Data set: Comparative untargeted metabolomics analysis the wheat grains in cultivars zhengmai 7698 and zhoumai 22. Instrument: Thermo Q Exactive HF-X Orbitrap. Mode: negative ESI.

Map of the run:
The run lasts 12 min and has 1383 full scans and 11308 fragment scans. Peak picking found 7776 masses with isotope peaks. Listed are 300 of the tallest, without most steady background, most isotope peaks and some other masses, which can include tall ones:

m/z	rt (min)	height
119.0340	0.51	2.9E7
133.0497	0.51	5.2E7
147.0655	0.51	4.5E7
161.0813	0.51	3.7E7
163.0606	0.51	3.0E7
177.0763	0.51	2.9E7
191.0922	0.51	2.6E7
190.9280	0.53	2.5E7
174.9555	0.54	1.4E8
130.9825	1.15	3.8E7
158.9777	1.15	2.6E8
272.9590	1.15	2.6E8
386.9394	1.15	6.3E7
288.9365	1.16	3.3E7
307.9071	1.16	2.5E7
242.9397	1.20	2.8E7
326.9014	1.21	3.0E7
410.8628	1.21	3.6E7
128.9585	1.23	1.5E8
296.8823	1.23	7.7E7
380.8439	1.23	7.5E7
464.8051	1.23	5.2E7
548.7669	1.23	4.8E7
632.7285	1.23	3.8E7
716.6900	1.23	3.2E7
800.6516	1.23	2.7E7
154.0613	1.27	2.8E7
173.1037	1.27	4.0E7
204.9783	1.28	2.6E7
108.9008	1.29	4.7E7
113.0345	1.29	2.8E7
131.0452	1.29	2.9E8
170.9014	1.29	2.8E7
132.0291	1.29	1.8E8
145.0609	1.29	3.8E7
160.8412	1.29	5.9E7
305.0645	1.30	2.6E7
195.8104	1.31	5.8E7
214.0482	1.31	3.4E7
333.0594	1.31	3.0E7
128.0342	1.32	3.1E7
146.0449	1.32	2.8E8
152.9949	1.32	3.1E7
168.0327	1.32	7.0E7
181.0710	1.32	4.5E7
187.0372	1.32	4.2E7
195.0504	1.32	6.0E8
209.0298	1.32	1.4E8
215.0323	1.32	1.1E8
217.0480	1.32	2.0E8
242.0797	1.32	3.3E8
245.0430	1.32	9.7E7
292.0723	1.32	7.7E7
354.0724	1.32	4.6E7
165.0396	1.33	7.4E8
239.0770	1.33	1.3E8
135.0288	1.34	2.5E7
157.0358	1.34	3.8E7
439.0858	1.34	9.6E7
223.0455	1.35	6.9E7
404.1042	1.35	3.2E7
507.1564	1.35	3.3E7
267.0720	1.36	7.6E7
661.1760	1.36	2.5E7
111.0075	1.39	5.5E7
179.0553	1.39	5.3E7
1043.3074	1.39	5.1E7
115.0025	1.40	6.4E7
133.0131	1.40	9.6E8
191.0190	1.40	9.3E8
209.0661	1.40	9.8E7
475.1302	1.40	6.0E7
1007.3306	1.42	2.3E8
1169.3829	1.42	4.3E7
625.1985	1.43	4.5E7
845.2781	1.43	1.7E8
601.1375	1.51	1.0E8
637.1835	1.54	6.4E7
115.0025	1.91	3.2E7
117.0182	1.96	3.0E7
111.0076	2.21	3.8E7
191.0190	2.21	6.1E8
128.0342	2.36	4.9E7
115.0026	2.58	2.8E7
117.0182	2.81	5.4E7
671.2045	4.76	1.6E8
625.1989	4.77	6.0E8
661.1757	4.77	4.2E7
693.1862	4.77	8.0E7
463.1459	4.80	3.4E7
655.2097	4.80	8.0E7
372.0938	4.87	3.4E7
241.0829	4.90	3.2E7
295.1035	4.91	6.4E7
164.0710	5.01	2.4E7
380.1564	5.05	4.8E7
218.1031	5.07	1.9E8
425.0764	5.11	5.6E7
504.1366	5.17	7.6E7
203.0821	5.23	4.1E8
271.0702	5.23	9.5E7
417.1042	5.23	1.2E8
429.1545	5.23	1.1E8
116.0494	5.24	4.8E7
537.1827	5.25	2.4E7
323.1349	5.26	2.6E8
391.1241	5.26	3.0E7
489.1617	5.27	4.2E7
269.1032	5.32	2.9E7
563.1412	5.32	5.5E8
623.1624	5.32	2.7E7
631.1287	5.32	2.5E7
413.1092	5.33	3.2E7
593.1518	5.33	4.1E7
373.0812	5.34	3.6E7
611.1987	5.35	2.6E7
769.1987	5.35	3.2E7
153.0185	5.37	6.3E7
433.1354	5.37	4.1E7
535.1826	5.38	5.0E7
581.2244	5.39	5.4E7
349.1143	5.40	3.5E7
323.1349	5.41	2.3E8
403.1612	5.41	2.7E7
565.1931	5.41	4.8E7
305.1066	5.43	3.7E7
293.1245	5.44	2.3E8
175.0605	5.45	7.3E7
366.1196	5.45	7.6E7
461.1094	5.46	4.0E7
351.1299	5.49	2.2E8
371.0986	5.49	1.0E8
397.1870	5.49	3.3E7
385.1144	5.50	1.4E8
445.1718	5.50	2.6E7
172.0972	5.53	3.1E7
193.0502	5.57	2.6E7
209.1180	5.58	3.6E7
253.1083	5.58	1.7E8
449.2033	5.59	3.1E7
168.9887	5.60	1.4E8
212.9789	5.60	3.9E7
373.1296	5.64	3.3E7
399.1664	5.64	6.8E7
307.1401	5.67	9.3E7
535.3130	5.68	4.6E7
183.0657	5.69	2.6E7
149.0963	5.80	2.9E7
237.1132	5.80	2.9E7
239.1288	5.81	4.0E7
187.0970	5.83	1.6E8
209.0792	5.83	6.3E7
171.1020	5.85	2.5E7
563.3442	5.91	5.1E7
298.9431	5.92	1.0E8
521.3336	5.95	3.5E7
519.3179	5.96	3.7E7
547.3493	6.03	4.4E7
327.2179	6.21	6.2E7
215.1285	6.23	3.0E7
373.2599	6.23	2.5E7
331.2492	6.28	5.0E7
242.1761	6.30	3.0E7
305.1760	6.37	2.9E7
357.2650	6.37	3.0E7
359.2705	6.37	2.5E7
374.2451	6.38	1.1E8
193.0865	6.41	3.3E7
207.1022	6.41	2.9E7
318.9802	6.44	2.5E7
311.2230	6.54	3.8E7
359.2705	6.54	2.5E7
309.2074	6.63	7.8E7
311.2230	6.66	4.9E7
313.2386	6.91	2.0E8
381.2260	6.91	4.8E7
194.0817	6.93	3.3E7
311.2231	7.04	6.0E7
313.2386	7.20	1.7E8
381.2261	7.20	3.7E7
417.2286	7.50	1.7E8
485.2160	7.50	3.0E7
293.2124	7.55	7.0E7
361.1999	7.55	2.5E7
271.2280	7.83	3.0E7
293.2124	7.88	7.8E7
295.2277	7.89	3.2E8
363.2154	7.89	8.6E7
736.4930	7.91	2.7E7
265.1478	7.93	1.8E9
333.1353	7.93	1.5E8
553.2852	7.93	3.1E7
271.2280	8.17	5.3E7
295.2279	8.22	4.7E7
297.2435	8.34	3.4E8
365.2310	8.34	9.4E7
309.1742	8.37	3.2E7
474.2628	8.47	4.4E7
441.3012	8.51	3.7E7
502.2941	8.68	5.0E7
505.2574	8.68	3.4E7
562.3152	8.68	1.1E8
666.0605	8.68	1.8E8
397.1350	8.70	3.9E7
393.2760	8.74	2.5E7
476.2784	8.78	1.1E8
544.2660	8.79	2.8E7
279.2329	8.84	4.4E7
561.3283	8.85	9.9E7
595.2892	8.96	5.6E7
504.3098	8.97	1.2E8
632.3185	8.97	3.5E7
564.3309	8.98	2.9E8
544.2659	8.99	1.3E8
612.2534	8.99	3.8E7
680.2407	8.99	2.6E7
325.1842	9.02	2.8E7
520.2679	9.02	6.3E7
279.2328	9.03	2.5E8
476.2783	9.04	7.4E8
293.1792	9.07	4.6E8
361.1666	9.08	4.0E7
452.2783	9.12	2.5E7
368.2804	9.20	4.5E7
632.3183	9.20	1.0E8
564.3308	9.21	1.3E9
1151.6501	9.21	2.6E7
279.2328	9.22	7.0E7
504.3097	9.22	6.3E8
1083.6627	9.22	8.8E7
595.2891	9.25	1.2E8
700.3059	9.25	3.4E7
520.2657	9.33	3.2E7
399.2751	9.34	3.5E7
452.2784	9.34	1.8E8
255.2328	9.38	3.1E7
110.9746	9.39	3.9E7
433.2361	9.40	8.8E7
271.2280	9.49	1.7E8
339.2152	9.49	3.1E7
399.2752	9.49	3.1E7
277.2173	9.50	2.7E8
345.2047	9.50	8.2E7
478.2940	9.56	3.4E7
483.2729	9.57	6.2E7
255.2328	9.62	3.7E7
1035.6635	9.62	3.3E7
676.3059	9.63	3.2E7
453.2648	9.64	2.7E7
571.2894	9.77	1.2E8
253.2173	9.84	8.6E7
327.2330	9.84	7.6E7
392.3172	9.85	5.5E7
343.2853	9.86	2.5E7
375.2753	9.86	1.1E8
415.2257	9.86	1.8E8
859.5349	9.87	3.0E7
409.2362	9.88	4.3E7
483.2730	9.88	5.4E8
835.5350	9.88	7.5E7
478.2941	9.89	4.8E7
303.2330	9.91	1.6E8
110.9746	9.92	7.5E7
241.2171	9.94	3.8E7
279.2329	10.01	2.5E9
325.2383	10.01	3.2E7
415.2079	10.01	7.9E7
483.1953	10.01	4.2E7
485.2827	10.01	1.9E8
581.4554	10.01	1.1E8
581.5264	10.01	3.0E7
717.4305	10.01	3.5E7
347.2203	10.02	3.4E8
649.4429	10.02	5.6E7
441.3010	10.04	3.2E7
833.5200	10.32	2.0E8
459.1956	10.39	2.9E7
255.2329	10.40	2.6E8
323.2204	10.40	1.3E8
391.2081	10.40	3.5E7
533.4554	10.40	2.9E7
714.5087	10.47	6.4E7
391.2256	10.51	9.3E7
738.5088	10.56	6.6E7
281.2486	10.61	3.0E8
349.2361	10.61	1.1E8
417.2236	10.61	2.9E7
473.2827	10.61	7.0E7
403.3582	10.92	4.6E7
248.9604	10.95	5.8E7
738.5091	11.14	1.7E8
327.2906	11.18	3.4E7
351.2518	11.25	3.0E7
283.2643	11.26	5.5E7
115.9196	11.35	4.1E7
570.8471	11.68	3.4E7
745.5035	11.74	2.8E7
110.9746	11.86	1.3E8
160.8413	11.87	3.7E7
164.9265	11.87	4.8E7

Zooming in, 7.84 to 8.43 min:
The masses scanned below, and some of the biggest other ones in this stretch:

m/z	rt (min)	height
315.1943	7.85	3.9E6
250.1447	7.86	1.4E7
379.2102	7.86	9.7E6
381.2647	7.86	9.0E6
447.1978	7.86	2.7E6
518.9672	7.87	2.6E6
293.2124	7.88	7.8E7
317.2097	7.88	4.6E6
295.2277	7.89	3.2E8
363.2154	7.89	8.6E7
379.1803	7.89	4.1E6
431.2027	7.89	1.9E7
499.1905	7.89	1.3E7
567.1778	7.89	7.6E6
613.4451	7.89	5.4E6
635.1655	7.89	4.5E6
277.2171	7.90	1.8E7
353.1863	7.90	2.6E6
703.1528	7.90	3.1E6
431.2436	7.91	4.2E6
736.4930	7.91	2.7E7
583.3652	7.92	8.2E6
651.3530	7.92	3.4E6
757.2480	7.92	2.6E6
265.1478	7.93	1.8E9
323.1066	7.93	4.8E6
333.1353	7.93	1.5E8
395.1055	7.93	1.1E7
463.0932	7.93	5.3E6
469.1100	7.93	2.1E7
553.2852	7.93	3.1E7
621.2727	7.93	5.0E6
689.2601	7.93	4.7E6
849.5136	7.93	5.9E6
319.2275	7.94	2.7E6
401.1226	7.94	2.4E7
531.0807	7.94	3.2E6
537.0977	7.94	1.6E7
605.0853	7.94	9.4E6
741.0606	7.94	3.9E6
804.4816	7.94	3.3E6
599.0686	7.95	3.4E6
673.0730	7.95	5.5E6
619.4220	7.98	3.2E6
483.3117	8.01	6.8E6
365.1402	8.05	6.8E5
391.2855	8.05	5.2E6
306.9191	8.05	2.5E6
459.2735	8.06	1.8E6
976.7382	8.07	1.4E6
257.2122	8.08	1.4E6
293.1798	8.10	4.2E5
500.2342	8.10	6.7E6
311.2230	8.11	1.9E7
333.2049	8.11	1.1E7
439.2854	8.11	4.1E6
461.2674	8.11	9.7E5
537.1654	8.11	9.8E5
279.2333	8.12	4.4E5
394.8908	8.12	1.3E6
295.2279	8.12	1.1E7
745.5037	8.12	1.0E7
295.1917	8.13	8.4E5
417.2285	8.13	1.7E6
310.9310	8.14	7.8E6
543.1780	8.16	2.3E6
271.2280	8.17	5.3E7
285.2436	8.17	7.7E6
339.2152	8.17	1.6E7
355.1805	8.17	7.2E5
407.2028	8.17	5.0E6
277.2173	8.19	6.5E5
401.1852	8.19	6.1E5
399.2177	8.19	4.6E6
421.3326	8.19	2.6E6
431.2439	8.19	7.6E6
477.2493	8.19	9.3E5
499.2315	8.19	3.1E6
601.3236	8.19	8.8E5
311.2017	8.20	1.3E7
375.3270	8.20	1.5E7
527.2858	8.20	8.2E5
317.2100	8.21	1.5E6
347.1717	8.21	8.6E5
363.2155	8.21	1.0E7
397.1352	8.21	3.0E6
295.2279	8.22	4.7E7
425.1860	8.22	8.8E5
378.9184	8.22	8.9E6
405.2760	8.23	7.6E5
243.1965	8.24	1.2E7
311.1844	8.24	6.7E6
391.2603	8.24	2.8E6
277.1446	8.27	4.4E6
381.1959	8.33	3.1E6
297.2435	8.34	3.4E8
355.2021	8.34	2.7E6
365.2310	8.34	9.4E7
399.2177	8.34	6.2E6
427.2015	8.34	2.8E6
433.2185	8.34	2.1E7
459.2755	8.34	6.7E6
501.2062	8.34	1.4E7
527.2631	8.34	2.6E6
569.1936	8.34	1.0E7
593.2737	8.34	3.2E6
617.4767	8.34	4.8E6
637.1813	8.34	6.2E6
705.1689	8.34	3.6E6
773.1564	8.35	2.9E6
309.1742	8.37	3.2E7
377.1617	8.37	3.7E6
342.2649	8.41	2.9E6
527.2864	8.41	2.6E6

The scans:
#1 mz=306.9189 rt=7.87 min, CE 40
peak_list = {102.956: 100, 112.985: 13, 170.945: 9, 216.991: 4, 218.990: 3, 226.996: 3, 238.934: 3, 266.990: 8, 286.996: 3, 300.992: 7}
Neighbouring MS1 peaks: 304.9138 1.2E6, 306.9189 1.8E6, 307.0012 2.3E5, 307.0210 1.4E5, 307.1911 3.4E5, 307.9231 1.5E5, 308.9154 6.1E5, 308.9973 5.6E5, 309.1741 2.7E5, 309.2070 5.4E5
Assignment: Likely inorganic or metal-containing ion. Confidence 0.80.

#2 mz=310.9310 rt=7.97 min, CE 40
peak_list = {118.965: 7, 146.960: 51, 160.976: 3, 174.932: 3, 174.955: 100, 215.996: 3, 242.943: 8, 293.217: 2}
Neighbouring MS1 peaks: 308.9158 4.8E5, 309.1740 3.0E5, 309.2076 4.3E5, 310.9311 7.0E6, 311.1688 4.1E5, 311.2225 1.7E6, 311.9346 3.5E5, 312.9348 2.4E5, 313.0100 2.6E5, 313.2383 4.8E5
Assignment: Likely inorganic or metal-containing ion. Confidence 0.80.

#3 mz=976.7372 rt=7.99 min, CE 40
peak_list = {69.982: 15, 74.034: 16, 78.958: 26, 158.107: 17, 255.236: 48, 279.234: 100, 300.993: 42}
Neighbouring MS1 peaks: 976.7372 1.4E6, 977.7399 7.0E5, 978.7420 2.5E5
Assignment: Ion formula probably C57H103NO9P-. This scan alone may not settle the call.

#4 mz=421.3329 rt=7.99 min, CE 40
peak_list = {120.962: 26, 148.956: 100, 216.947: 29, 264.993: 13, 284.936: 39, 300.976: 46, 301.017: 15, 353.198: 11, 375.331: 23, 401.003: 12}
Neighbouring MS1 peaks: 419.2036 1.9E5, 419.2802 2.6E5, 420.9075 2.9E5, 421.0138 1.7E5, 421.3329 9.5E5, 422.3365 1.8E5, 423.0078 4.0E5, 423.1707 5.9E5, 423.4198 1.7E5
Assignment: The ion is C26H45O4-. This ion alone may not settle the call. Much of the strong signal is not assigned to this ion.

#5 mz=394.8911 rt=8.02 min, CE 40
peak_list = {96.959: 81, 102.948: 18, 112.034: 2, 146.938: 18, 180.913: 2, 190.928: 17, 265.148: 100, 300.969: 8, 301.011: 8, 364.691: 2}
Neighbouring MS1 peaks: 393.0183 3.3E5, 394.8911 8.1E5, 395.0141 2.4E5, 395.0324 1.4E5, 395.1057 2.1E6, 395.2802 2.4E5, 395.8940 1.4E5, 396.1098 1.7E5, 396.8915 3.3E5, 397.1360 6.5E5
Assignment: Likely inorganic or metal-containing ion. Confidence 0.80. The spectrum may be mixed.

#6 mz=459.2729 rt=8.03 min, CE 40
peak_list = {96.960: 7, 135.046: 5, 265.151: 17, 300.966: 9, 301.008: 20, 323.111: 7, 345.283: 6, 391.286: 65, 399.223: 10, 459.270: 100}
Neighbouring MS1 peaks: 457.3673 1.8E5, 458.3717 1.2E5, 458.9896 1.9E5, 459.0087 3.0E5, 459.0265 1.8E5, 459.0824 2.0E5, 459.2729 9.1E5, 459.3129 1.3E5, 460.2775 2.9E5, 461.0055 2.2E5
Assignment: Ion formula probably C25H40NaO6-. This ion alone may not settle the call. The spectrum may be mixed.

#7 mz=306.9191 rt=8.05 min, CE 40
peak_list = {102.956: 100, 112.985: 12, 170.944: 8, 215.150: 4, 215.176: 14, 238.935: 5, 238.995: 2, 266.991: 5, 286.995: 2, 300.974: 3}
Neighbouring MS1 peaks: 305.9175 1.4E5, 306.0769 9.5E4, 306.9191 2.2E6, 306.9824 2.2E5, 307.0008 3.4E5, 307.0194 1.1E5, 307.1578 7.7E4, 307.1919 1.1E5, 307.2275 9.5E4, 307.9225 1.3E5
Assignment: Likely inorganic or metal-containing ion. Confidence 0.80.

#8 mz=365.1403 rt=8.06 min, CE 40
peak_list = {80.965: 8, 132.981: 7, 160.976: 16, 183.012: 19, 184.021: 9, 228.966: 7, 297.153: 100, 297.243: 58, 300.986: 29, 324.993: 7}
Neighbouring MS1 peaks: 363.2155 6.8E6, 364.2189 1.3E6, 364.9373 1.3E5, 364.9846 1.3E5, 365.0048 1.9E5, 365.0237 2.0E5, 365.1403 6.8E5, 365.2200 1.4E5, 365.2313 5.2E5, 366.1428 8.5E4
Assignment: Ion formula probably C17H26NaO5S-. This ion alone may not settle the call. The spectrum may be mixed.

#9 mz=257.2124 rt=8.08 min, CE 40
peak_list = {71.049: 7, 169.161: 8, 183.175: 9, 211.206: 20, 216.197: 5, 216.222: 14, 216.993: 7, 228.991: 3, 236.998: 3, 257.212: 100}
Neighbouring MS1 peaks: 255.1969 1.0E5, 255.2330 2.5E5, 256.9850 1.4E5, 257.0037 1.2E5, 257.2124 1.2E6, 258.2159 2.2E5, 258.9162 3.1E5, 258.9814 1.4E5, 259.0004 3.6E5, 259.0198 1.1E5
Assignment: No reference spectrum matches. No confident formula. Losses from the precursor: CH2O2 to 211.206.

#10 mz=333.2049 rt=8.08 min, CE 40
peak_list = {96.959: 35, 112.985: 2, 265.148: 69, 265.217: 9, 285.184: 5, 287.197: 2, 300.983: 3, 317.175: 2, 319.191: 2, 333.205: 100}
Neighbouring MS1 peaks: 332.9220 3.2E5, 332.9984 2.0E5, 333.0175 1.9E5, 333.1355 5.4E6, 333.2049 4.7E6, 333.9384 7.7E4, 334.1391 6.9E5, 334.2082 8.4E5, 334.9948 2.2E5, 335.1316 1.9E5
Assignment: Ion formula probably C20H29O4-. Much of the strong signal is not assigned to this ion. The spectrum may be mixed.

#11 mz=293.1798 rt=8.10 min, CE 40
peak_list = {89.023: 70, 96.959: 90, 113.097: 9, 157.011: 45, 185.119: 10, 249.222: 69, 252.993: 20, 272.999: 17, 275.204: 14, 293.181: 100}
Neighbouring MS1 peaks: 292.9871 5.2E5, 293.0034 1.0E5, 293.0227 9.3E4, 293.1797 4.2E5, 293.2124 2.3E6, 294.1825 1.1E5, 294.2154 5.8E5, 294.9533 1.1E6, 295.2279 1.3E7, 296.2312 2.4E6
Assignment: The ion is C14H29O4S-. This scan alone may not settle the call. The spectrum may be mixed.

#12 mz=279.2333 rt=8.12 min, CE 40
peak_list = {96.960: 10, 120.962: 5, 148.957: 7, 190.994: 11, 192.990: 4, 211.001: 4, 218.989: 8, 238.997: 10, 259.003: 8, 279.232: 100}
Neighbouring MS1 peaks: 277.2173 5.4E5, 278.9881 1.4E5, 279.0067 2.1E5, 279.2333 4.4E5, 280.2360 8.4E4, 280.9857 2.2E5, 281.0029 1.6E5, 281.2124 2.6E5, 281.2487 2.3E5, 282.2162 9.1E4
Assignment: Ion formula probably C18H31O2-. May be an in-source fragment.

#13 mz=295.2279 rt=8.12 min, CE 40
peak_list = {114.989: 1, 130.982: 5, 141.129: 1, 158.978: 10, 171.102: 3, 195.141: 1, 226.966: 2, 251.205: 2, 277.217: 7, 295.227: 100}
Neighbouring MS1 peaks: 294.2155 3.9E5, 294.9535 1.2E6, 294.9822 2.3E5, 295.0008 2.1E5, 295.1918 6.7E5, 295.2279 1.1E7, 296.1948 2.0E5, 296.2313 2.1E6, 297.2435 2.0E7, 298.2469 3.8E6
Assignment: The ion is C18H31O3-.

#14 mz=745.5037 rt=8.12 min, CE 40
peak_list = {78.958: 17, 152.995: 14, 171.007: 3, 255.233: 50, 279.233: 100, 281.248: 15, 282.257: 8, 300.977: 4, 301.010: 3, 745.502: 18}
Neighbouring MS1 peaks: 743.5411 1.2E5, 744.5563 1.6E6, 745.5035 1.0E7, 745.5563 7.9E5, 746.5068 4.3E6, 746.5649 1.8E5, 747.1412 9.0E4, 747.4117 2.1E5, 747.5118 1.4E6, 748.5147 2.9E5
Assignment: Lipid: PG 16:0_18:2 (C40H75O10P, [M-H]-).
Peaks: m/z 78.958 O3P-; m/z 152.995 C3H6O5P-; m/z 281.248 C18H33O2-; m/z 745.502 C40H74O10P- (precursor)

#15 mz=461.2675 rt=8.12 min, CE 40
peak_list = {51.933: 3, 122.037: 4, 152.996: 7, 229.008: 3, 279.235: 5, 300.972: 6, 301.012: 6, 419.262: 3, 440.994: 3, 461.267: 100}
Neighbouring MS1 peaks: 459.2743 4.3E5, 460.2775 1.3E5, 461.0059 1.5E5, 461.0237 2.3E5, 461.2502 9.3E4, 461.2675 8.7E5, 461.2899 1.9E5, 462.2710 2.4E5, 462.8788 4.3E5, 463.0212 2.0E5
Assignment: Ion formula probably C23H42O7P-.

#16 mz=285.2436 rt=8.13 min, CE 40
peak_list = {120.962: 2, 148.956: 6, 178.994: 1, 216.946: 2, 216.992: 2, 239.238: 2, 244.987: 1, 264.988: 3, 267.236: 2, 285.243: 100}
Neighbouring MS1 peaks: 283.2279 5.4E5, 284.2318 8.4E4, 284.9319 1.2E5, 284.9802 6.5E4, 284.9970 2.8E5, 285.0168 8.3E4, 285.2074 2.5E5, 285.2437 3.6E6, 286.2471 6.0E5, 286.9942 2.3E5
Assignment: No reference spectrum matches. No confident formula. Losses from the precursor: CH2O2 to 239.238.

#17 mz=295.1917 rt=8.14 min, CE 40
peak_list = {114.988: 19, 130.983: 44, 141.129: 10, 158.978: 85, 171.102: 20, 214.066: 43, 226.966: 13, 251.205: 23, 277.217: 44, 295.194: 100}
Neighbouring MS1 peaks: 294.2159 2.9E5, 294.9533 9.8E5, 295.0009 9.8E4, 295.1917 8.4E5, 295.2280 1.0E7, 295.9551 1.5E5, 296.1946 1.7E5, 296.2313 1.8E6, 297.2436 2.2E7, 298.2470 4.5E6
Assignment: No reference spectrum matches. No confident formula. The spectrum may be mixed.

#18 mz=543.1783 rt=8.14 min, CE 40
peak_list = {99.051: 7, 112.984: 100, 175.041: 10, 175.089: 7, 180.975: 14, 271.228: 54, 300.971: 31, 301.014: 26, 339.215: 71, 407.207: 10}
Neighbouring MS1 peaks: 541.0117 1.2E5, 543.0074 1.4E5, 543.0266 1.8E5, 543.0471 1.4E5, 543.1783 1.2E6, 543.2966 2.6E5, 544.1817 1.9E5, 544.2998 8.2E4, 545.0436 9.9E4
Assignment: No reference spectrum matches. No confident formula.

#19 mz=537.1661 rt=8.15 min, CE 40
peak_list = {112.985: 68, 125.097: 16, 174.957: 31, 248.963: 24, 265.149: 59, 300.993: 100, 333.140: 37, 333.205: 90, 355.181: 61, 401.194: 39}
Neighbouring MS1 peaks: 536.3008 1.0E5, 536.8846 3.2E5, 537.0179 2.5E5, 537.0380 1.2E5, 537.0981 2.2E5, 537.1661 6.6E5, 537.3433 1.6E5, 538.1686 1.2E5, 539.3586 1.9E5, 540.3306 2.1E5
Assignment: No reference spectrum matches. No confident formula. The spectrum may be mixed.

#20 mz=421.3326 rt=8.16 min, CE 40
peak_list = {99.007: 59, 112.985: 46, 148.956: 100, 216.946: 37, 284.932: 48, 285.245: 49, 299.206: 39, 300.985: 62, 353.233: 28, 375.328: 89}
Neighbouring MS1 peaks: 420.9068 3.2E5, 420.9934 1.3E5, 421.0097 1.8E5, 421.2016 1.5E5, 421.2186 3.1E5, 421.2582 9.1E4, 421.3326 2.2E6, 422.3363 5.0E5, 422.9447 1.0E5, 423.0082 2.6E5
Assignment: Ion formula probably C26H45O4-. This scan alone may not settle the call. Much of the strong signal is not assigned to this ion.

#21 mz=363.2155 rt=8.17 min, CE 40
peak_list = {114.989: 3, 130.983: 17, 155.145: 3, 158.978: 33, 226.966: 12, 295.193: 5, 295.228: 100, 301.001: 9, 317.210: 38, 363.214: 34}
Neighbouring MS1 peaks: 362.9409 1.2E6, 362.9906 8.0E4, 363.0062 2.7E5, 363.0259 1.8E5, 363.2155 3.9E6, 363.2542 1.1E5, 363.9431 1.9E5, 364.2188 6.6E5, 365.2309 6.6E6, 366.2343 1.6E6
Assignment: The ion is C19H32NaO5-. This ion alone may not settle the call.

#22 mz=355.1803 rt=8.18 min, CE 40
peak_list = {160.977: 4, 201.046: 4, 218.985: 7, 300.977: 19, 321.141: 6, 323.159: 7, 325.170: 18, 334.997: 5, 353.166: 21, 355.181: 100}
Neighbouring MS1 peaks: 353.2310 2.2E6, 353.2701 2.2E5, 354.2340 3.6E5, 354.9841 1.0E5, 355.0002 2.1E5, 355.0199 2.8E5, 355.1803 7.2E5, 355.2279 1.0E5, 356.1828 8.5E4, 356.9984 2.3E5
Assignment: Ion formula probably C21H24FN2O2-.

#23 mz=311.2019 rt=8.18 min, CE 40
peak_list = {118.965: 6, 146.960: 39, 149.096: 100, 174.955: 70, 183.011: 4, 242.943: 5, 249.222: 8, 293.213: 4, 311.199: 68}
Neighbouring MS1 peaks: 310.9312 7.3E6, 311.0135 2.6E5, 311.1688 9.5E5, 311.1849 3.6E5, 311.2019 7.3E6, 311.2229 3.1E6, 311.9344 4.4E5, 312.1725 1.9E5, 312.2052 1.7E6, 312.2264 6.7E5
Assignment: Ion formula probably C21H27O2-. The spectrum may be mixed.

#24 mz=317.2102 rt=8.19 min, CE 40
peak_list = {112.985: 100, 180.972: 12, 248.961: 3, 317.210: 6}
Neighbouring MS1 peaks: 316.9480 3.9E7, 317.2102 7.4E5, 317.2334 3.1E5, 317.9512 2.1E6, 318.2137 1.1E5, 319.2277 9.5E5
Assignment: Ion formula probably C18H30NaO3-. This ion alone may not settle the call. Much of the strong signal is not assigned to this ion. The spectrum may be mixed.

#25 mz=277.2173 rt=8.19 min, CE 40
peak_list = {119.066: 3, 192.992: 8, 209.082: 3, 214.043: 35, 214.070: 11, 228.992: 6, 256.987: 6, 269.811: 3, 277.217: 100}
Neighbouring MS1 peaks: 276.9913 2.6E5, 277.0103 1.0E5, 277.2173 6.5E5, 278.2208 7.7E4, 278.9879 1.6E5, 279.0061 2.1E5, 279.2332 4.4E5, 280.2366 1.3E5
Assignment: The ion is C18H29O2-. May be an in-source fragment.

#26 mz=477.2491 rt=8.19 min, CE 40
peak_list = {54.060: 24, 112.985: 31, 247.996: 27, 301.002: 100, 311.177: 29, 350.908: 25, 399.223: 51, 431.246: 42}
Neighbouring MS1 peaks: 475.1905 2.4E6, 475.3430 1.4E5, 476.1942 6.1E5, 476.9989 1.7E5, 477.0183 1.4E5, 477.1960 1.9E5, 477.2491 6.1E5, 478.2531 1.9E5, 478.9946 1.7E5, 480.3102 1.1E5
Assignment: Ion formula probably C26H37O8-. Much of the strong signal is not assigned to this ion.

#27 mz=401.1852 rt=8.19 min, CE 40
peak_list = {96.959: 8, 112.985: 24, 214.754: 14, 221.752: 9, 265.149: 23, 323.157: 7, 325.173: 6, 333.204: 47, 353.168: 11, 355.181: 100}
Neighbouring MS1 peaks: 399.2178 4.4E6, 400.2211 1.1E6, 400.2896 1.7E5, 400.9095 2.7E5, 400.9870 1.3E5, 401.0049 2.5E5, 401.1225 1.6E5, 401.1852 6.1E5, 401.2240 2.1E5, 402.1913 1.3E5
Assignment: Likely metal adduct ion. Confidence 0.55. The spectrum may be mixed.

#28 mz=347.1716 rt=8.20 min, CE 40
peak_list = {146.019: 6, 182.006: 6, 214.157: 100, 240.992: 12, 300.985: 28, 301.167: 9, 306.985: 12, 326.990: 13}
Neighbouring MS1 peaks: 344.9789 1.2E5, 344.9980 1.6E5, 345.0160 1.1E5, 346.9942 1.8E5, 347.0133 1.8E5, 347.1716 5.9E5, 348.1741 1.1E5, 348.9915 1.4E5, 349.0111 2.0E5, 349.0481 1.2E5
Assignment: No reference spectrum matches. Ranked ion formulas (unconfirmed): C16H27O8- 0.44.

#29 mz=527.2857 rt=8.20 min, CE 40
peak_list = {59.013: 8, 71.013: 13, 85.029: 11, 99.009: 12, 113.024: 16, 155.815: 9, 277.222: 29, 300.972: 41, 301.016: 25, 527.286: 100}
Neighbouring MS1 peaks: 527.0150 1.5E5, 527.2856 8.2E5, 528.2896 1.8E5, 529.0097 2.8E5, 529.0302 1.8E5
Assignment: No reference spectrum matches. No confident formula.

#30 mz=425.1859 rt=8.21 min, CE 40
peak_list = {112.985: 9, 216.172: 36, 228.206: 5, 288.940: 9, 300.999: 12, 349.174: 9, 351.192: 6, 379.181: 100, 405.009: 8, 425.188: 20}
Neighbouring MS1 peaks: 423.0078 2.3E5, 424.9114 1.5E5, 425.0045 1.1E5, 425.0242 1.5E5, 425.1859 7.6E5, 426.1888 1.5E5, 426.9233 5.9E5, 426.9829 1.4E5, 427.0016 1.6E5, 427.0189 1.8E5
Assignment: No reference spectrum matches. Ranked ion formulas (unconfirmed): C27H25N2O3- 0.09.

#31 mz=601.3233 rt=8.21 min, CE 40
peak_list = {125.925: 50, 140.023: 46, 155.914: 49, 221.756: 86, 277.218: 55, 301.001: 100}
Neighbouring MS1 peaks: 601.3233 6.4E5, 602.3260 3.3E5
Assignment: Ion formula probably C30H49O12-. This scan alone may not settle the call. Much of the strong signal is not assigned to this ion.

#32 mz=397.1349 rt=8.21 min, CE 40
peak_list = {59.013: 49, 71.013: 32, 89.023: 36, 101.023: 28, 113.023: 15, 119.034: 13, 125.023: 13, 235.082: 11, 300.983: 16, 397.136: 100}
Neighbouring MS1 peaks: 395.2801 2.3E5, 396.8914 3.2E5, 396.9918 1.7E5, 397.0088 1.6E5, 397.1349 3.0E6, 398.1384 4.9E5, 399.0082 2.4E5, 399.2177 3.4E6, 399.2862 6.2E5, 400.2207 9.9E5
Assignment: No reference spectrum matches. No confident formula. Losses from the precursor: C6H10O5 to 235.082.

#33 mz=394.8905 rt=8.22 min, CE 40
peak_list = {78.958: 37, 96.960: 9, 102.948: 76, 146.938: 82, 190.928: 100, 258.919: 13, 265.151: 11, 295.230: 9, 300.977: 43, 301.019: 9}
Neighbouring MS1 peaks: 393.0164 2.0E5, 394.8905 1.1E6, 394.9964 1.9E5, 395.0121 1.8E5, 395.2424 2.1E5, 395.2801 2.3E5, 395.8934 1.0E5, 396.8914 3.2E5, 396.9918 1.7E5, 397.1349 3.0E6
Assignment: Likely inorganic or metal-containing ion. Confidence 0.80.

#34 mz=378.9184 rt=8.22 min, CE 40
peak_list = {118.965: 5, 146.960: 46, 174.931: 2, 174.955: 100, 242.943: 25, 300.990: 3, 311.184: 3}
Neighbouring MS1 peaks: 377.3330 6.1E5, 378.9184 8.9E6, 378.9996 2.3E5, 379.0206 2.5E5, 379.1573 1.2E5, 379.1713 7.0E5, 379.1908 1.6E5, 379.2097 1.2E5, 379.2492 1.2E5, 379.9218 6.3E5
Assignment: Likely inorganic or metal-containing ion. Confidence 0.80.

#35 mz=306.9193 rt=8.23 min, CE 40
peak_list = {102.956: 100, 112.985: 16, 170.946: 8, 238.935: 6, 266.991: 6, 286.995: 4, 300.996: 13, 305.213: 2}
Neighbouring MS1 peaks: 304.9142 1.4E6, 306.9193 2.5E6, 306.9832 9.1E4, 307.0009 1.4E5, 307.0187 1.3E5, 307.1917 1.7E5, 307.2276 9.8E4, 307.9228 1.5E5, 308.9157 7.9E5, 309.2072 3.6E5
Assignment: Likely inorganic or metal-containing ion. Confidence 0.80.

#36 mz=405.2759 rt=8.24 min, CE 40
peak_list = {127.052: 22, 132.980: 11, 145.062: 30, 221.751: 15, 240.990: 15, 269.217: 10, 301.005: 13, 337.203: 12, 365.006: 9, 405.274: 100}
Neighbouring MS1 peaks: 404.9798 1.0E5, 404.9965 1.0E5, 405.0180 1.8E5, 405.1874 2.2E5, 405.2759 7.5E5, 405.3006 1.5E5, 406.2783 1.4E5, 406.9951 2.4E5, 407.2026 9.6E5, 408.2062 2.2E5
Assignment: Ion formula probably C23H37N2O4-. The spectrum may be mixed.

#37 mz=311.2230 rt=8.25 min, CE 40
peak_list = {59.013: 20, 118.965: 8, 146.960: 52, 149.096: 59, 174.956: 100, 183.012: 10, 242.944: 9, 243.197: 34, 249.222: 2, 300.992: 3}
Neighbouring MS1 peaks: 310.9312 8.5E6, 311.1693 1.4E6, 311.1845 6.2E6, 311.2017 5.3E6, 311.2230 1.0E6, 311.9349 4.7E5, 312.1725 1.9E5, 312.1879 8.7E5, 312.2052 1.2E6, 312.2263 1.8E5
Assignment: Ion formula probably C18H31O4-. This spectrum alone may not be enough to confirm it. The spectrum may be mixed.

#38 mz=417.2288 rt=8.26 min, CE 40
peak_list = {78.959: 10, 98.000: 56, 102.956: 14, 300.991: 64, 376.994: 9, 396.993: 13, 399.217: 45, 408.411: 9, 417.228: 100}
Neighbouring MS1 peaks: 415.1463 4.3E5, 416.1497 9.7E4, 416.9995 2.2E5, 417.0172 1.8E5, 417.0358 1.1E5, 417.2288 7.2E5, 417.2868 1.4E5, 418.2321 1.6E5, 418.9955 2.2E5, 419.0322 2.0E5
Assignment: Ion formula probably C24H33O6-. This ion alone may not settle the call.

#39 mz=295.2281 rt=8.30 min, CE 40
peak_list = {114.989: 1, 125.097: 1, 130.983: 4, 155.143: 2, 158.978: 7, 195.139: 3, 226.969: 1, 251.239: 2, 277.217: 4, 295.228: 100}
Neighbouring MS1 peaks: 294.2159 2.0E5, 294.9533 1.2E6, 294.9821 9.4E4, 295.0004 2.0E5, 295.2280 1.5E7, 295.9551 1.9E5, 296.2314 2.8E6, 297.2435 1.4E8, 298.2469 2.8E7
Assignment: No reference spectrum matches. No confident formula.

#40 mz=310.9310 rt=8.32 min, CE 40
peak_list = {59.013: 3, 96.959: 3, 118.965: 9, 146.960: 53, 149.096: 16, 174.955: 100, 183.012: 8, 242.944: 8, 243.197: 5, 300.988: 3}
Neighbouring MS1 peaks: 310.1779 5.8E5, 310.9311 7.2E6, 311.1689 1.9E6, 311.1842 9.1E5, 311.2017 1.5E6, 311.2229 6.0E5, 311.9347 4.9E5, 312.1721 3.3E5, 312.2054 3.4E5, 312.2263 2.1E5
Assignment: Likely inorganic or metal-containing ion. Confidence 0.80.

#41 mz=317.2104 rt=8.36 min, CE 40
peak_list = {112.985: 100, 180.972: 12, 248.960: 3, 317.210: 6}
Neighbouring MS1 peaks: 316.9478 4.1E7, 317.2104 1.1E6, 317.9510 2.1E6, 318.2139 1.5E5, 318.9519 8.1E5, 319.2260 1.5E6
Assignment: Ion formula probably C18H30NaO3-. This ion alone may not settle the call. Much of the strong signal is not assigned to this ion. The spectrum may be mixed.

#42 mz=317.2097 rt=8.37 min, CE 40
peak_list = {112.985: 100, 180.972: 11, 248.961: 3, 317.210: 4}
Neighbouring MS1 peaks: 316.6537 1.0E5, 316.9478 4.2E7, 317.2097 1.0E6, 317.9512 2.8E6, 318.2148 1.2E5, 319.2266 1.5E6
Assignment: The ion is C18H30NaO3-. This ion alone may not settle the call. Much of the strong signal is not assigned to this ion. The spectrum may be mixed.

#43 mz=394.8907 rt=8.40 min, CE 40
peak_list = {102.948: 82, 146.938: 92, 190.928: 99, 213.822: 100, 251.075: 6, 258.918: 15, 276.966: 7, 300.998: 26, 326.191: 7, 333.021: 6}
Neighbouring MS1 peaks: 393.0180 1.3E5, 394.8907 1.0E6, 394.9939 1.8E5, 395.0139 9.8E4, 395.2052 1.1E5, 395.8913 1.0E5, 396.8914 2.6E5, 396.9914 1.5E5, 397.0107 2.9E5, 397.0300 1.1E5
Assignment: Likely inorganic or metal-containing ion. Confidence 0.80.

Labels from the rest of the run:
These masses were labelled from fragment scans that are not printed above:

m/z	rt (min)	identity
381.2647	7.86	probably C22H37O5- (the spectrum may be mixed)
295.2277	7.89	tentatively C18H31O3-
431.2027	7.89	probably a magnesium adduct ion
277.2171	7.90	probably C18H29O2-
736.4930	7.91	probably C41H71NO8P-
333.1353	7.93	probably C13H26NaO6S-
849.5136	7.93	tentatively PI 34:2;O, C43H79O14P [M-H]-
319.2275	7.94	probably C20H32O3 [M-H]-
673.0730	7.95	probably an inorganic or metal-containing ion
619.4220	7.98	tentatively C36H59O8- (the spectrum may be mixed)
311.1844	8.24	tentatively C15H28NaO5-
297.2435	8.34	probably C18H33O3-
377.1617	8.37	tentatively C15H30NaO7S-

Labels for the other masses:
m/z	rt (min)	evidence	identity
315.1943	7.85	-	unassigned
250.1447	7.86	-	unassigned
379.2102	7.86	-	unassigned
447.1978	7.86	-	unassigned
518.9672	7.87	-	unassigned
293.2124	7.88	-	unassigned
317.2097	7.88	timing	probably [M+Na-2H]- of the molecule that gives 295.2277 (tentatively C18H32O3)
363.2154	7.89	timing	probably [M-H+HCOONa]- of the molecule that gives 295.2277 (tentatively C18H32O3)
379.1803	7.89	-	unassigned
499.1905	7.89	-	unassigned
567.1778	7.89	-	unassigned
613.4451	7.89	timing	probably [2M+Na-2H]- of the molecule that gives 295.2277 (tentatively C18H32O3)
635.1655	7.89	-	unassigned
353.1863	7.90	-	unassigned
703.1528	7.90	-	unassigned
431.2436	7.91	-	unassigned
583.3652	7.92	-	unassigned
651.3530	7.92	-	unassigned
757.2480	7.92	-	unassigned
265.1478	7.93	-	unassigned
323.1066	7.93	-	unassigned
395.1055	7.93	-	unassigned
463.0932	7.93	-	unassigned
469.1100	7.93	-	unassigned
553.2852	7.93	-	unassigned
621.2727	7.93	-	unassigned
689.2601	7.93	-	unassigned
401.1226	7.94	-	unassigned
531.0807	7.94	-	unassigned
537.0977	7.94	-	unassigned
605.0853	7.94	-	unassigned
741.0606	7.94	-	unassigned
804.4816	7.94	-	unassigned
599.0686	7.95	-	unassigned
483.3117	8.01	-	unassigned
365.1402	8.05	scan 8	tentatively C17H26NaO5S- (the spectrum may be mixed)
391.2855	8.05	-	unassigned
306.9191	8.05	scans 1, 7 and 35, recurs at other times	probably an inorganic or metal-containing ion (perhaps background, or a peak's tail)
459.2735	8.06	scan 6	tentatively C25H40NaO6- (the spectrum may be mixed)
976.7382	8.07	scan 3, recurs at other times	tentatively C57H103NO9P- (perhaps background, or a peak's tail)
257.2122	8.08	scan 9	unassigned
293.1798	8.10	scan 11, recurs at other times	probably C14H29O4S- (the spectrum may be mixed) (perhaps background, or a peak's tail)
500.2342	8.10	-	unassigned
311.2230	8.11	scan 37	tentatively C18H31O4- (the spectrum may be mixed)
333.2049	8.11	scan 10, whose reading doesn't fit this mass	unassigned
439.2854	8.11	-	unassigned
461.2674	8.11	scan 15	tentatively C23H42O7P-
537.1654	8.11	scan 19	unassigned
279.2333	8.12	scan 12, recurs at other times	tentatively C18H31O2- (perhaps background, or a peak's tail)
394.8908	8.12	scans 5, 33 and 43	probably an inorganic or metal-containing ion
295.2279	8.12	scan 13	probably C18H31O3-
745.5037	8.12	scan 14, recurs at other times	PG 16:0_18:2 or its isomer BMP, C40H75O10P [M-H]- (perhaps background, or a peak's tail)
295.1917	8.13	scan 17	unassigned
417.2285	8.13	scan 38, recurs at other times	tentatively C24H33O6- (perhaps background, or a peak's tail)
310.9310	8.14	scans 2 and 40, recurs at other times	probably an inorganic or metal-containing ion (perhaps background, or a peak's tail)
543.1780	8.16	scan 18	unassigned
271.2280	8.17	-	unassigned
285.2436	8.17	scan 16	unassigned
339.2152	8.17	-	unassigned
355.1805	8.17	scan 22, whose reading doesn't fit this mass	unassigned
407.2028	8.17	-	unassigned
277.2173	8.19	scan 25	probably C18H29O2-
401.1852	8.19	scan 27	probably a metal adduct ion
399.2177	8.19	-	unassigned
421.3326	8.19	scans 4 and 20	probably C26H45O4- (the spectrum may be mixed)
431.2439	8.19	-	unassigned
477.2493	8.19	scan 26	tentatively C26H37O8- (the spectrum may be mixed)
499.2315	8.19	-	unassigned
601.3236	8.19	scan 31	tentatively C30H49O12- (the spectrum may be mixed)
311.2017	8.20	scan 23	tentatively C21H27O2- (the spectrum may be mixed)
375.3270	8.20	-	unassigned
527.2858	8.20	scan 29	unassigned
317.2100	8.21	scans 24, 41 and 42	tentatively C18H30NaO3- (the spectrum may be mixed)
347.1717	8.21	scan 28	unassigned
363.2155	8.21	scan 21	probably C19H32NaO5-
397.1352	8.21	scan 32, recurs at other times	unassigned (perhaps background, or a peak's tail)
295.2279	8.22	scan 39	unassigned
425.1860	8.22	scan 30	unassigned
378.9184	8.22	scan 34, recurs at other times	probably an inorganic or metal-containing ion (perhaps background, or a peak's tail)
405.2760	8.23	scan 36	tentatively C23H37N2O4- (the spectrum may be mixed)
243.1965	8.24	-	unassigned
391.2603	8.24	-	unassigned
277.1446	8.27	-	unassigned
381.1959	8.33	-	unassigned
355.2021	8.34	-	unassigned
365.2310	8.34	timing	probably [M-H+HCOONa]- of the molecule that gives 297.2435 (C18H34O3)
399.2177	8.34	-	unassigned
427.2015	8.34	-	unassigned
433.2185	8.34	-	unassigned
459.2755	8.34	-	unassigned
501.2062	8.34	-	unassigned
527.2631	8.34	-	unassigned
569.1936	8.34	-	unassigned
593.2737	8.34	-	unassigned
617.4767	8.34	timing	probably [2M+Na-2H]- of the molecule that gives 297.2435 (C18H34O3)
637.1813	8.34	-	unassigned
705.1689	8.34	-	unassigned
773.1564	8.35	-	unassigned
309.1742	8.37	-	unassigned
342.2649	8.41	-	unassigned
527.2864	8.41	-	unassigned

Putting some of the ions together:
- At 7.89 min, 4 masses probably come from one molecule, C18H32O3: 295.2277 [M-H]-, 317.2097 [M+Na-2H]-, 363.2154 [M-H+HCOONa]- and 613.4451 [2M+Na-2H]-.
- At 8.34 min, 3 masses probably come from one molecule, C18H34O3: 297.2435 [M-H]-, 365.2310 [M-H+HCOONa]- and 617.4767 [2M+Na-2H]-.